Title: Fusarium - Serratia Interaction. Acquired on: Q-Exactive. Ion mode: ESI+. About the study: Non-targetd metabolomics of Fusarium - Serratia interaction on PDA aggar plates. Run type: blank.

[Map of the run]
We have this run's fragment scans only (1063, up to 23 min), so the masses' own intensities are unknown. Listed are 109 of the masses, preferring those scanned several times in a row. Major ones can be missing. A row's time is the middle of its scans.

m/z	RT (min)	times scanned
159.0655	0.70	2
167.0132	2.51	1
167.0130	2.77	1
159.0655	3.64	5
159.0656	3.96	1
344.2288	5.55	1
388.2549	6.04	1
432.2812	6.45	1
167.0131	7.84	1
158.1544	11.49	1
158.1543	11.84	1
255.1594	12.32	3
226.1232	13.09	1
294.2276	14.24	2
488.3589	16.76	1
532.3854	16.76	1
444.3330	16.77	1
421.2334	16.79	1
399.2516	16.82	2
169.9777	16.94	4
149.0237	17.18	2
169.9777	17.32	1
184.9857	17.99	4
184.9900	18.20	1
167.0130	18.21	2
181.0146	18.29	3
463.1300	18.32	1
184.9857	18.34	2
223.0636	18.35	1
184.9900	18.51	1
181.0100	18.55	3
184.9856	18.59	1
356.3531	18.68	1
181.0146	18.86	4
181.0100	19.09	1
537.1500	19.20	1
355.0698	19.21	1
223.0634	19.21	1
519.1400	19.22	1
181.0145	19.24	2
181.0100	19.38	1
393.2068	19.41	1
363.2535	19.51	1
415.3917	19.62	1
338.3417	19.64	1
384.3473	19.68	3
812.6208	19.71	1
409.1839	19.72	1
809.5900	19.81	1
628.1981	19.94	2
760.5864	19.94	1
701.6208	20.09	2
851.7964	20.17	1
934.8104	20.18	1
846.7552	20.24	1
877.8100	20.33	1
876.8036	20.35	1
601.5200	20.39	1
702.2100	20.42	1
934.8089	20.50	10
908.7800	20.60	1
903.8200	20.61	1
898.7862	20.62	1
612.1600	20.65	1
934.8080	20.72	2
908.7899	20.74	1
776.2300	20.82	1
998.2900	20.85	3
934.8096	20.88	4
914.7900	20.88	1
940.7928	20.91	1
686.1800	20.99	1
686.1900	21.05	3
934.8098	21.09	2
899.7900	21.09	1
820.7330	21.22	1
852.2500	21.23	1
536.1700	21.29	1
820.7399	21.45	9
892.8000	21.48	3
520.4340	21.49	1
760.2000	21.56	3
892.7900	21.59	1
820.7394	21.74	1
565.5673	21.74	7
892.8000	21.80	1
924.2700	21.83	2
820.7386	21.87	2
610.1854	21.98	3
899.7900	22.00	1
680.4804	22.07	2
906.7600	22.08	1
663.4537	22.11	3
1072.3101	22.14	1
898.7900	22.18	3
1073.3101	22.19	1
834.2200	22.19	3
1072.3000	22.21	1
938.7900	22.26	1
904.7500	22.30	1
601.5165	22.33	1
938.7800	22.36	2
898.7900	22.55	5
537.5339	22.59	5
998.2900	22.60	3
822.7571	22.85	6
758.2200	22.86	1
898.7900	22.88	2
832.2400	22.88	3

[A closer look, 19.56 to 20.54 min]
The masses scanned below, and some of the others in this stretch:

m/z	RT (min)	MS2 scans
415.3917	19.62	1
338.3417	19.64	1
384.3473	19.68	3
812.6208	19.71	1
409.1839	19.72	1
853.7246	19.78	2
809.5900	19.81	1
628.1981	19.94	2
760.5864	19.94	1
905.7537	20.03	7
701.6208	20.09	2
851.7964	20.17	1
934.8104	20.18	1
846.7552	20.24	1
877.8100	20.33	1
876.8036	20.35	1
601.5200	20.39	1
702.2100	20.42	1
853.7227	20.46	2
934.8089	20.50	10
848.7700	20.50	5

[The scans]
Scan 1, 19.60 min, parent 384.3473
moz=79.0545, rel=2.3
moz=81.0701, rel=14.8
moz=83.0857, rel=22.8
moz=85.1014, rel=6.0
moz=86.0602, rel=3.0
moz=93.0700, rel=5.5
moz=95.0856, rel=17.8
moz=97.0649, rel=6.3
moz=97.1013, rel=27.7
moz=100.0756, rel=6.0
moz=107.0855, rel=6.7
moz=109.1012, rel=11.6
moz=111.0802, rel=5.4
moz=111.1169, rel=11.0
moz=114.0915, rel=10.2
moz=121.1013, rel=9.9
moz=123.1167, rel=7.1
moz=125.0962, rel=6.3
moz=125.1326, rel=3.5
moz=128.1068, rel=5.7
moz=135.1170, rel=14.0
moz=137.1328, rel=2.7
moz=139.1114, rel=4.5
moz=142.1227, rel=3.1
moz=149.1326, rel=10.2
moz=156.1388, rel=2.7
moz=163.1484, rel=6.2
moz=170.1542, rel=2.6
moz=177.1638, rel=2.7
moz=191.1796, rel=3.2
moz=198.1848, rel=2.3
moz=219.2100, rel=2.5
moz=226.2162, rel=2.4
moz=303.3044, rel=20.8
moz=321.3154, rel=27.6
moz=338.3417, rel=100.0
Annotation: Ion C23H46NO3+, likely [M+H]+ of C23H45NO3; structure open. Estimated probability 0.98.
Ranked candidates for C23H45NO3 [M+H]+:
- 0.14 23-amino-23-oxotricosanoic acid, NC(=O)CCCCCCCCCCCCCCCCCCCCCC(=O)O
- 0.86 not listed
Peaks:
- 338.3417 = C22H44NO+ (CH2O2 lost)
- 321.3154 = C22H41O+ (CH5NO2 lost)
- 303.3044 = C22H39+
- 163.1484 = C12H19+
- 149.1326 = C11H17+
- 139.1114 = C9H15O+
- 135.1170 = C10H15+
- 128.1068 = C7H14NO+
- 125.0962 = C8H13O+
- 123.1167 = C9H15+
- 121.1013 = C9H13+
- 114.0915 = C6H12NO+
- 111.1169 = C8H15+
- 111.0802 = C7H11O+
- 109.1012 = C8H13+
- 107.0855 = C8H11+
- 100.0756 = C5H10NO+
- 97.1013 = C7H13+
- 97.0649 = C6H9O+
- 95.0856 = C7H11+
- 93.0700 = C7H9+
- 85.1014 = C6H13+
- 83.0857 = C6H11+
- 81.0701 = C6H9+

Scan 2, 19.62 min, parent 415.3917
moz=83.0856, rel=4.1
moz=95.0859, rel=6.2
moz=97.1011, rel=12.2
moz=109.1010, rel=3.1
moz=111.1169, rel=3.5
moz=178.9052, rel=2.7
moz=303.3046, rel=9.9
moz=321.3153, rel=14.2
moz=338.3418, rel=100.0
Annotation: Tentative composition C24H51N2O3+. Estimated probability 0.76.
Peaks:
- 338.3418 = C22H44NO+ (C2H7NO2 lost)
- 321.3153 = C22H41O+
- 303.3046 = C22H39+
- 97.1011 = C7H13+
- 95.0859 = C7H11+
- 83.0856 = C6H11+

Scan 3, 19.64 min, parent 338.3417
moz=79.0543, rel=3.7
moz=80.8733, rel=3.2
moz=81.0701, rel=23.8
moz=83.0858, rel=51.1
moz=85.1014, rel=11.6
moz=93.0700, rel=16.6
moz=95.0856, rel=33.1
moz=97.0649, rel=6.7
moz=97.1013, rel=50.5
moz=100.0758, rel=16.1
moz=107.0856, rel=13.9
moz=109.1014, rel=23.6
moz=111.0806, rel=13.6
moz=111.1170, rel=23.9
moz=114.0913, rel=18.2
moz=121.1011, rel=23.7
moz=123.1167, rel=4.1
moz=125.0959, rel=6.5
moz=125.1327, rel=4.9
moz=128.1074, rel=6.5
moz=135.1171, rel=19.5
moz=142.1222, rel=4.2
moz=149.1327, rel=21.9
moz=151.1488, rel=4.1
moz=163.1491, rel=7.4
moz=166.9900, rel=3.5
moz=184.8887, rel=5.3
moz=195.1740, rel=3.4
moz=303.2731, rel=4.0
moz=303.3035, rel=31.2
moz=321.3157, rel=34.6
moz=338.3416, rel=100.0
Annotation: Composition C22H44NO+; not identified further. Estimated probability 1.00. Class: Fatty Acyls.
Peaks:
- 338.3416 = C22H44NO+ precursor
- 321.3157 = C22H41O+ (NH3 lost)
- 195.1740 = C13H23O+
- 163.1491 = C12H19+
- 151.1488 = C11H19+
- 149.1327 = C11H17+
- 142.1222 = C8H16NO+
- 135.1171 = C10H15+
- 128.1074 = C7H14NO+
- 125.1327 = C9H17+
- 125.0959 = C8H13O+
- 123.1167 = C9H15+
- 121.1011 = C9H13+
- 114.0913 = C6H12NO+
- 111.1170 = C8H15+
- 111.0806 = C7H11O+
- 109.1014 = C8H13+
- 107.0856 = C8H11+
- 100.0758 = C5H10NO+
- 97.1013 = C7H13+
- 97.0649 = C6H9O+
- 95.0856 = C7H11+
- 93.0700 = C7H9+
- 85.1014 = C6H13+
- 83.0858 = C6H11+
- 81.0701 = C6H9+
- 79.0543 = C6H7+

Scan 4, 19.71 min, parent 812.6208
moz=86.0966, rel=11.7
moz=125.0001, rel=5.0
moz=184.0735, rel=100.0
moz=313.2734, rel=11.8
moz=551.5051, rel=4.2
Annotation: Level 3: PC 38:3 | C46H86NO8P | [M+H]+. Only the total of carbons and double bonds is known.
Peaks:
- 551.5051 = C35H67O4+
- 313.2734 = C19H37O3+
- 184.0735 = C5H15NO4P+
- 125.0001 = C2H6O4P+
- 86.0966 = C5H12N+

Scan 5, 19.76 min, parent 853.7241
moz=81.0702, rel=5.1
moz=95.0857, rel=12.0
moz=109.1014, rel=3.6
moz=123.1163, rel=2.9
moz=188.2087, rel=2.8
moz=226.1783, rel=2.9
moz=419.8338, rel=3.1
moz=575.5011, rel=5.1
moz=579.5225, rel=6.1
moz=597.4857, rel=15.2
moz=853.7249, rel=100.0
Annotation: Ion C53H98NaO6+, likely [M+Na]+ of C53H98O6; structure open. Estimated probability 0.93. Class: Glycerolipids.
Peaks:
- 853.7249 = C53H98NaO6+ precursor
- 597.4857 = C37H66NaO4+
- 575.5011 = C35H68NaO4+
- 123.1163 = C9H15+
- 109.1014 = C8H13+
- 95.0857 = C7H11+
- 81.0702 = C6H9+

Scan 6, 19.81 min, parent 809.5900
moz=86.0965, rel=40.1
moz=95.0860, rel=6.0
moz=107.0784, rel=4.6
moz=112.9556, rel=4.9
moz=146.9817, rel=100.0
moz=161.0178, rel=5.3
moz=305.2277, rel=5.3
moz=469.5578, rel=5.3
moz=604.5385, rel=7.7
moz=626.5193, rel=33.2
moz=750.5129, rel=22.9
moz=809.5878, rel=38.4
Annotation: Tentatively the lipid PC 36:2 (C44H84NO8P, [M+Na]+). The selected precursor is its M+1 isotope peak. Estimated probability 0.51.

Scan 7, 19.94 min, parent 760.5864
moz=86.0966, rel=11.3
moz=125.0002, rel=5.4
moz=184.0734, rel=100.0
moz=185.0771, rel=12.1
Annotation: Ion C42H83NO8P+, likely [M+H]+ of C42H82NO8P; structure open. Estimated probability 0.93.
Peaks:
- 184.0734 = C5H15NO4P+
- 125.0002 = C2H6O4P+
- 86.0966 = C5H12N+

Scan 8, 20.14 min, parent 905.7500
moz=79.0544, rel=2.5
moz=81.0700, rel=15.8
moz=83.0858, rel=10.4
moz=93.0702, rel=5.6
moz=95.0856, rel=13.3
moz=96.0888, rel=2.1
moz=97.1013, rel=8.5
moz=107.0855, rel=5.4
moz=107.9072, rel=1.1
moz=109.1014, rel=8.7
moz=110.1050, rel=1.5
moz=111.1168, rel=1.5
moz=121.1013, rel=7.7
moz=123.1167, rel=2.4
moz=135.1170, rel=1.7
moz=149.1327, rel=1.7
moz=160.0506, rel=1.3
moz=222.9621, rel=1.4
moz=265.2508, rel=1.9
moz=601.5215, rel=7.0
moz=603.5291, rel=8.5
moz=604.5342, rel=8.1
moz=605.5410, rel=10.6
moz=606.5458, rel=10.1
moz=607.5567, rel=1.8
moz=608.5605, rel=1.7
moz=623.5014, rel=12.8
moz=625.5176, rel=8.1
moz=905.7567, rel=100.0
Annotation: Tentative composition C57H100NaO6+.

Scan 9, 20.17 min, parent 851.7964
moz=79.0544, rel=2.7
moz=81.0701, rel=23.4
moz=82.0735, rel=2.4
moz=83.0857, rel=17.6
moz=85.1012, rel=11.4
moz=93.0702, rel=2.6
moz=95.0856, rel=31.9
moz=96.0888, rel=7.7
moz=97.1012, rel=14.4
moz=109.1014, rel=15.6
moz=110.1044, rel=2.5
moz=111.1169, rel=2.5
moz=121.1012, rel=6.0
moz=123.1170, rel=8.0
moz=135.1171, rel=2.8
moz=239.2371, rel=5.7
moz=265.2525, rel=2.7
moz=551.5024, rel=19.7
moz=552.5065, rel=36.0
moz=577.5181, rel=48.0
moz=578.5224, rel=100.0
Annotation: Small ions: 123.1170 C9H15+, 121.1012 C9H13+, 109.1014 C8H13+, 97.1012 C7H13+, 95.0856 C7H11+, 85.1012 C6H13+, 83.0857 C6H11+, 81.0701 C6H9+.

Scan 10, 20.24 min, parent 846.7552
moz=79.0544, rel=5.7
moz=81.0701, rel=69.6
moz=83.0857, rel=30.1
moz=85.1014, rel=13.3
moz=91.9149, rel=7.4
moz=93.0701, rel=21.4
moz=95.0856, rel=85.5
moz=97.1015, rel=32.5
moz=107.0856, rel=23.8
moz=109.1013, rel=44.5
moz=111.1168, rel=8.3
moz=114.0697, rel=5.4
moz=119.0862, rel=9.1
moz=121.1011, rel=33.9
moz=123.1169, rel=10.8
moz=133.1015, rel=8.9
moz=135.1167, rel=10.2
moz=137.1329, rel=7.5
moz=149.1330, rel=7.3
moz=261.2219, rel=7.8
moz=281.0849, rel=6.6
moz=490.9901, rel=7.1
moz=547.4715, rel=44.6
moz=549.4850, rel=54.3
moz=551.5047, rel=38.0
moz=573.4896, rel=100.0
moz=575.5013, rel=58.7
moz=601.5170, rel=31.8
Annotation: Lipid: TG 50:3 (C53H96O6, [M+NH4]+). Sum composition; the individual chains are not resolved.
Peaks:
- 601.5170 = C39H69O4+
- 575.5013 = C37H67O4+
- 573.4896 = C37H65O4+
- 551.5047 = C35H67O4+
- 547.4715 = C35H63O4+
- 261.2219 = C18H29O+
- 149.1330 = C11H17+
- 137.1329 = C10H17+
- 135.1167 = C10H15+
- 133.1015 = C10H13+
- 123.1169 = C9H15+
- 121.1011 = C9H13+
- 119.0862 = C9H11+
- 111.1168 = C8H15+
- 109.1013 = C8H13+
- 107.0856 = C8H11+
- 97.1015 = C7H13+
- 95.0856 = C7H11+
- 93.0701 = C7H9+
- 85.1014 = C6H13+
- 83.0857 = C6H11+
- 81.0701 = C6H9+
- 79.0544 = C6H7+

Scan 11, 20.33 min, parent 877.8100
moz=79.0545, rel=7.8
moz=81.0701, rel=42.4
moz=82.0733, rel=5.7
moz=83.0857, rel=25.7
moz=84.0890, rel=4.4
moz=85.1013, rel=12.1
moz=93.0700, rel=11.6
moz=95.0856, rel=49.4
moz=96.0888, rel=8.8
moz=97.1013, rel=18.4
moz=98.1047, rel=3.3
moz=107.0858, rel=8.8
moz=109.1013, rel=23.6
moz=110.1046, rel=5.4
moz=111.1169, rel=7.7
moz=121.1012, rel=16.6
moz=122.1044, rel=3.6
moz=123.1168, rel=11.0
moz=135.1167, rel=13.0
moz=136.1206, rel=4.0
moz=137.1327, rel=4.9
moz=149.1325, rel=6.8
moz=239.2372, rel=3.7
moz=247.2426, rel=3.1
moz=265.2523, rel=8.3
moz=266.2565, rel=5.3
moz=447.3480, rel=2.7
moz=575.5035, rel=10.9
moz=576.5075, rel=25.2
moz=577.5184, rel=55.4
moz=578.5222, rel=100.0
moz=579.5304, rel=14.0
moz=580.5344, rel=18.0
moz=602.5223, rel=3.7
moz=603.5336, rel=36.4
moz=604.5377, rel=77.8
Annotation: Small ions: 149.1325 C11H17+, 135.1167 C10H15+, 123.1168 C9H15+, 121.1012 C9H13+, 111.1169 C8H15+, 109.1013 C8H13+, 107.0858 C8H11+, 97.1013 C7H13+, 95.0856 C7H11+, 93.0700 C7H9+, 85.1013 C6H13+, 83.0857 C6H11+, 81.0701 C6H9+, 79.0545 C6H7+.

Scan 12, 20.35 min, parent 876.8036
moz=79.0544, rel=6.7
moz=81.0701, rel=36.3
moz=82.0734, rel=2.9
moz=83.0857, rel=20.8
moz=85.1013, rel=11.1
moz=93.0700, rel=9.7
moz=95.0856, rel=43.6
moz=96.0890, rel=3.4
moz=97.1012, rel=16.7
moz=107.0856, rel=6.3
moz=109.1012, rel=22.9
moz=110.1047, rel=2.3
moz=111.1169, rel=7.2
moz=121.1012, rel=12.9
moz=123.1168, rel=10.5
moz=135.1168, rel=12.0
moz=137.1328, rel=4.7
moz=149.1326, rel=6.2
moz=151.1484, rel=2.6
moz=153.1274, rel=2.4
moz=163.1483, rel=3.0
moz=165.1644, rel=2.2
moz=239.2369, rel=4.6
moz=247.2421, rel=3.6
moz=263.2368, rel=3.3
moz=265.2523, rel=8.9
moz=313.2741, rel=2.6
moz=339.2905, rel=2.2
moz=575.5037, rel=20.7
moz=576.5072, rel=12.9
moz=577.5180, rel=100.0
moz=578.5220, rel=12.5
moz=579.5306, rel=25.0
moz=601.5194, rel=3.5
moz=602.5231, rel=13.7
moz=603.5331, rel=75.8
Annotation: [M+NH4]+ of TG 52:2, C55H102O6 (rule-based lipid annotation). Sum composition; the individual chains are not resolved.
Peaks:
- 603.5331 = C39H71O4+
- 577.5180 = C37H69O4+
- 575.5037 = C37H67O4+
- 265.2523 = C18H33O+
- 239.2369 = C16H31O+
- 149.1326 = C11H17+
- 137.1328 = C10H17+
- 135.1168 = C10H15+
- 123.1168 = C9H15+
- 121.1012 = C9H13+
- 111.1169 = C8H15+
- 109.1012 = C8H13+
- 107.0856 = C8H11+
- 97.1012 = C7H13+
- 95.0856 = C7H11+
- 93.0700 = C7H9+
- 85.1013 = C6H13+
- 83.0857 = C6H11+
- 81.0701 = C6H9+
- 79.0544 = C6H7+

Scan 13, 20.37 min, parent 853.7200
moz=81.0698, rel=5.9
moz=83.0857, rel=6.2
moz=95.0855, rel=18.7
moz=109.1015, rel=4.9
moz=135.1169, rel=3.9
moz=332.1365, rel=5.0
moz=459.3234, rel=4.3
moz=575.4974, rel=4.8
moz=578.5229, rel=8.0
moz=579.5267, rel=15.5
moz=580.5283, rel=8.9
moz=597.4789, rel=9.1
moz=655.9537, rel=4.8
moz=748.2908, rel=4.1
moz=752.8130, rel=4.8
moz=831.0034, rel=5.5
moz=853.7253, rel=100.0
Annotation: Small ions: 135.1169 C10H15+, 109.1015 C8H13+, 95.0855 C7H11+, 83.0857 C6H11+, 81.0698 C6H9+.

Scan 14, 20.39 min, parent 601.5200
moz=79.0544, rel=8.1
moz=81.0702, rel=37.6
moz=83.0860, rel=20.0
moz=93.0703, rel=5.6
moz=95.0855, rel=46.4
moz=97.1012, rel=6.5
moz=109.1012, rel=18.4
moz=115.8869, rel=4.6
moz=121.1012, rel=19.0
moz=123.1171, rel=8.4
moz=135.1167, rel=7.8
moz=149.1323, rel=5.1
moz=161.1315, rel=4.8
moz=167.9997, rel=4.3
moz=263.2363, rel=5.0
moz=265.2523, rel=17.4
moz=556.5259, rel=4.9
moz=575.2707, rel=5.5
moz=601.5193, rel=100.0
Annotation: Ion C39H69O4+, likely [M+H-H2O]+ of C39H70O5; structure open. Estimated probability 0.91.
Peaks:
- 601.5193 = C39H69O4+ precursor
- 265.2523 = C18H33O+
- 263.2363 = C18H31O+
- 149.1323 = C11H17+
- 135.1167 = C10H15+
- 123.1171 = C9H15+
- 121.1012 = C9H13+
- 109.1012 = C8H13+
- 97.1012 = C7H13+
- 95.0855 = C7H11+
- 93.0703 = C7H9+
- 83.0860 = C6H11+
- 81.0702 = C6H9+
- 79.0544 = C6H7+

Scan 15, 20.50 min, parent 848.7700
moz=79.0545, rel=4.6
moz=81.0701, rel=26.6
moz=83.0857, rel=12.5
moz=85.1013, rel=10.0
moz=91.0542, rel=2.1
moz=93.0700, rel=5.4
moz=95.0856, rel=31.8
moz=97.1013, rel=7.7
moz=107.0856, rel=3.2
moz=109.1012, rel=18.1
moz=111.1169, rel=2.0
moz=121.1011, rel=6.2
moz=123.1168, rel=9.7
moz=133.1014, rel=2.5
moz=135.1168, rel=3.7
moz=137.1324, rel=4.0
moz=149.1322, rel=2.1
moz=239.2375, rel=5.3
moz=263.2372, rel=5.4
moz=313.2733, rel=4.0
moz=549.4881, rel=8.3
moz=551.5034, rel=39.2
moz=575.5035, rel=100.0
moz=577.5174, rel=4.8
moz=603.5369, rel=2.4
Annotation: triacylglycerol; TG 50:2; C53H98O6; [M+NH4]+. Sum composition; the individual chains are not resolved.
Peaks:
- 577.5174 = C37H69O4+
- 575.5035 = C37H67O4+
- 551.5034 = C35H67O4+
- 549.4881 = C35H65O4+
- 263.2372 = C18H31O+
- 239.2375 = C16H31O+
- 137.1324 = C10H17+
- 123.1168 = C9H15+
- 121.1011 = C9H13+
- 109.1012 = C8H13+
- 97.1013 = C7H13+
- 95.0856 = C7H11+
- 93.0700 = C7H9+
- 85.1013 = C6H13+
- 83.0857 = C6H11+
- 81.0701 = C6H9+
- 79.0545 = C6H7+

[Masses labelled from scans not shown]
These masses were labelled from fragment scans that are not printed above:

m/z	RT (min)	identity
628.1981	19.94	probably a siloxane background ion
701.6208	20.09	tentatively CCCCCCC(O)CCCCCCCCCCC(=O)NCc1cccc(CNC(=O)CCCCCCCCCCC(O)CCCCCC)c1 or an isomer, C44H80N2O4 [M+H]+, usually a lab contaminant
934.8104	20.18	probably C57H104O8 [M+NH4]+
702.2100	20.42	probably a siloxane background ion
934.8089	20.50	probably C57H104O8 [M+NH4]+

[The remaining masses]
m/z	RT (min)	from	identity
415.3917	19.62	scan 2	tentatively C24H51N2O3+
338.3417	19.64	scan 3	C22H44NO+
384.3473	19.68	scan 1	probably C23H45NO3 [M+H]+
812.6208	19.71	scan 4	PC 38:3, C46H86NO8P [M+H]+
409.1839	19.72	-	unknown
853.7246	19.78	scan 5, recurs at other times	probably C53H98O6 [M+Na]+ (perhaps background, or a peak's tail)
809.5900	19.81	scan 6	perhaps an isotope peak of C44H84NNaO8P+
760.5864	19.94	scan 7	probably C42H82NO8P [M+H]+
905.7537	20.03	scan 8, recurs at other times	perhaps an isotope peak of C57H100NaO6+ (perhaps background, or a peak's tail)
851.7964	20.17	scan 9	unknown
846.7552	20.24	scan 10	TG 50:3, C53H96O6 [M+NH4]+
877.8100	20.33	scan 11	unknown
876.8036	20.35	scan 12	TG 52:2, C55H102O6 [M+NH4]+
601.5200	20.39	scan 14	probably C39H70O5 [M+H-H2O]+
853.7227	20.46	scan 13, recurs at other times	unknown (perhaps background, or a peak's tail)
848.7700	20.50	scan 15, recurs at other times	TG 50:2, C53H98O6 [M+NH4]+ (perhaps background, or a peak's tail)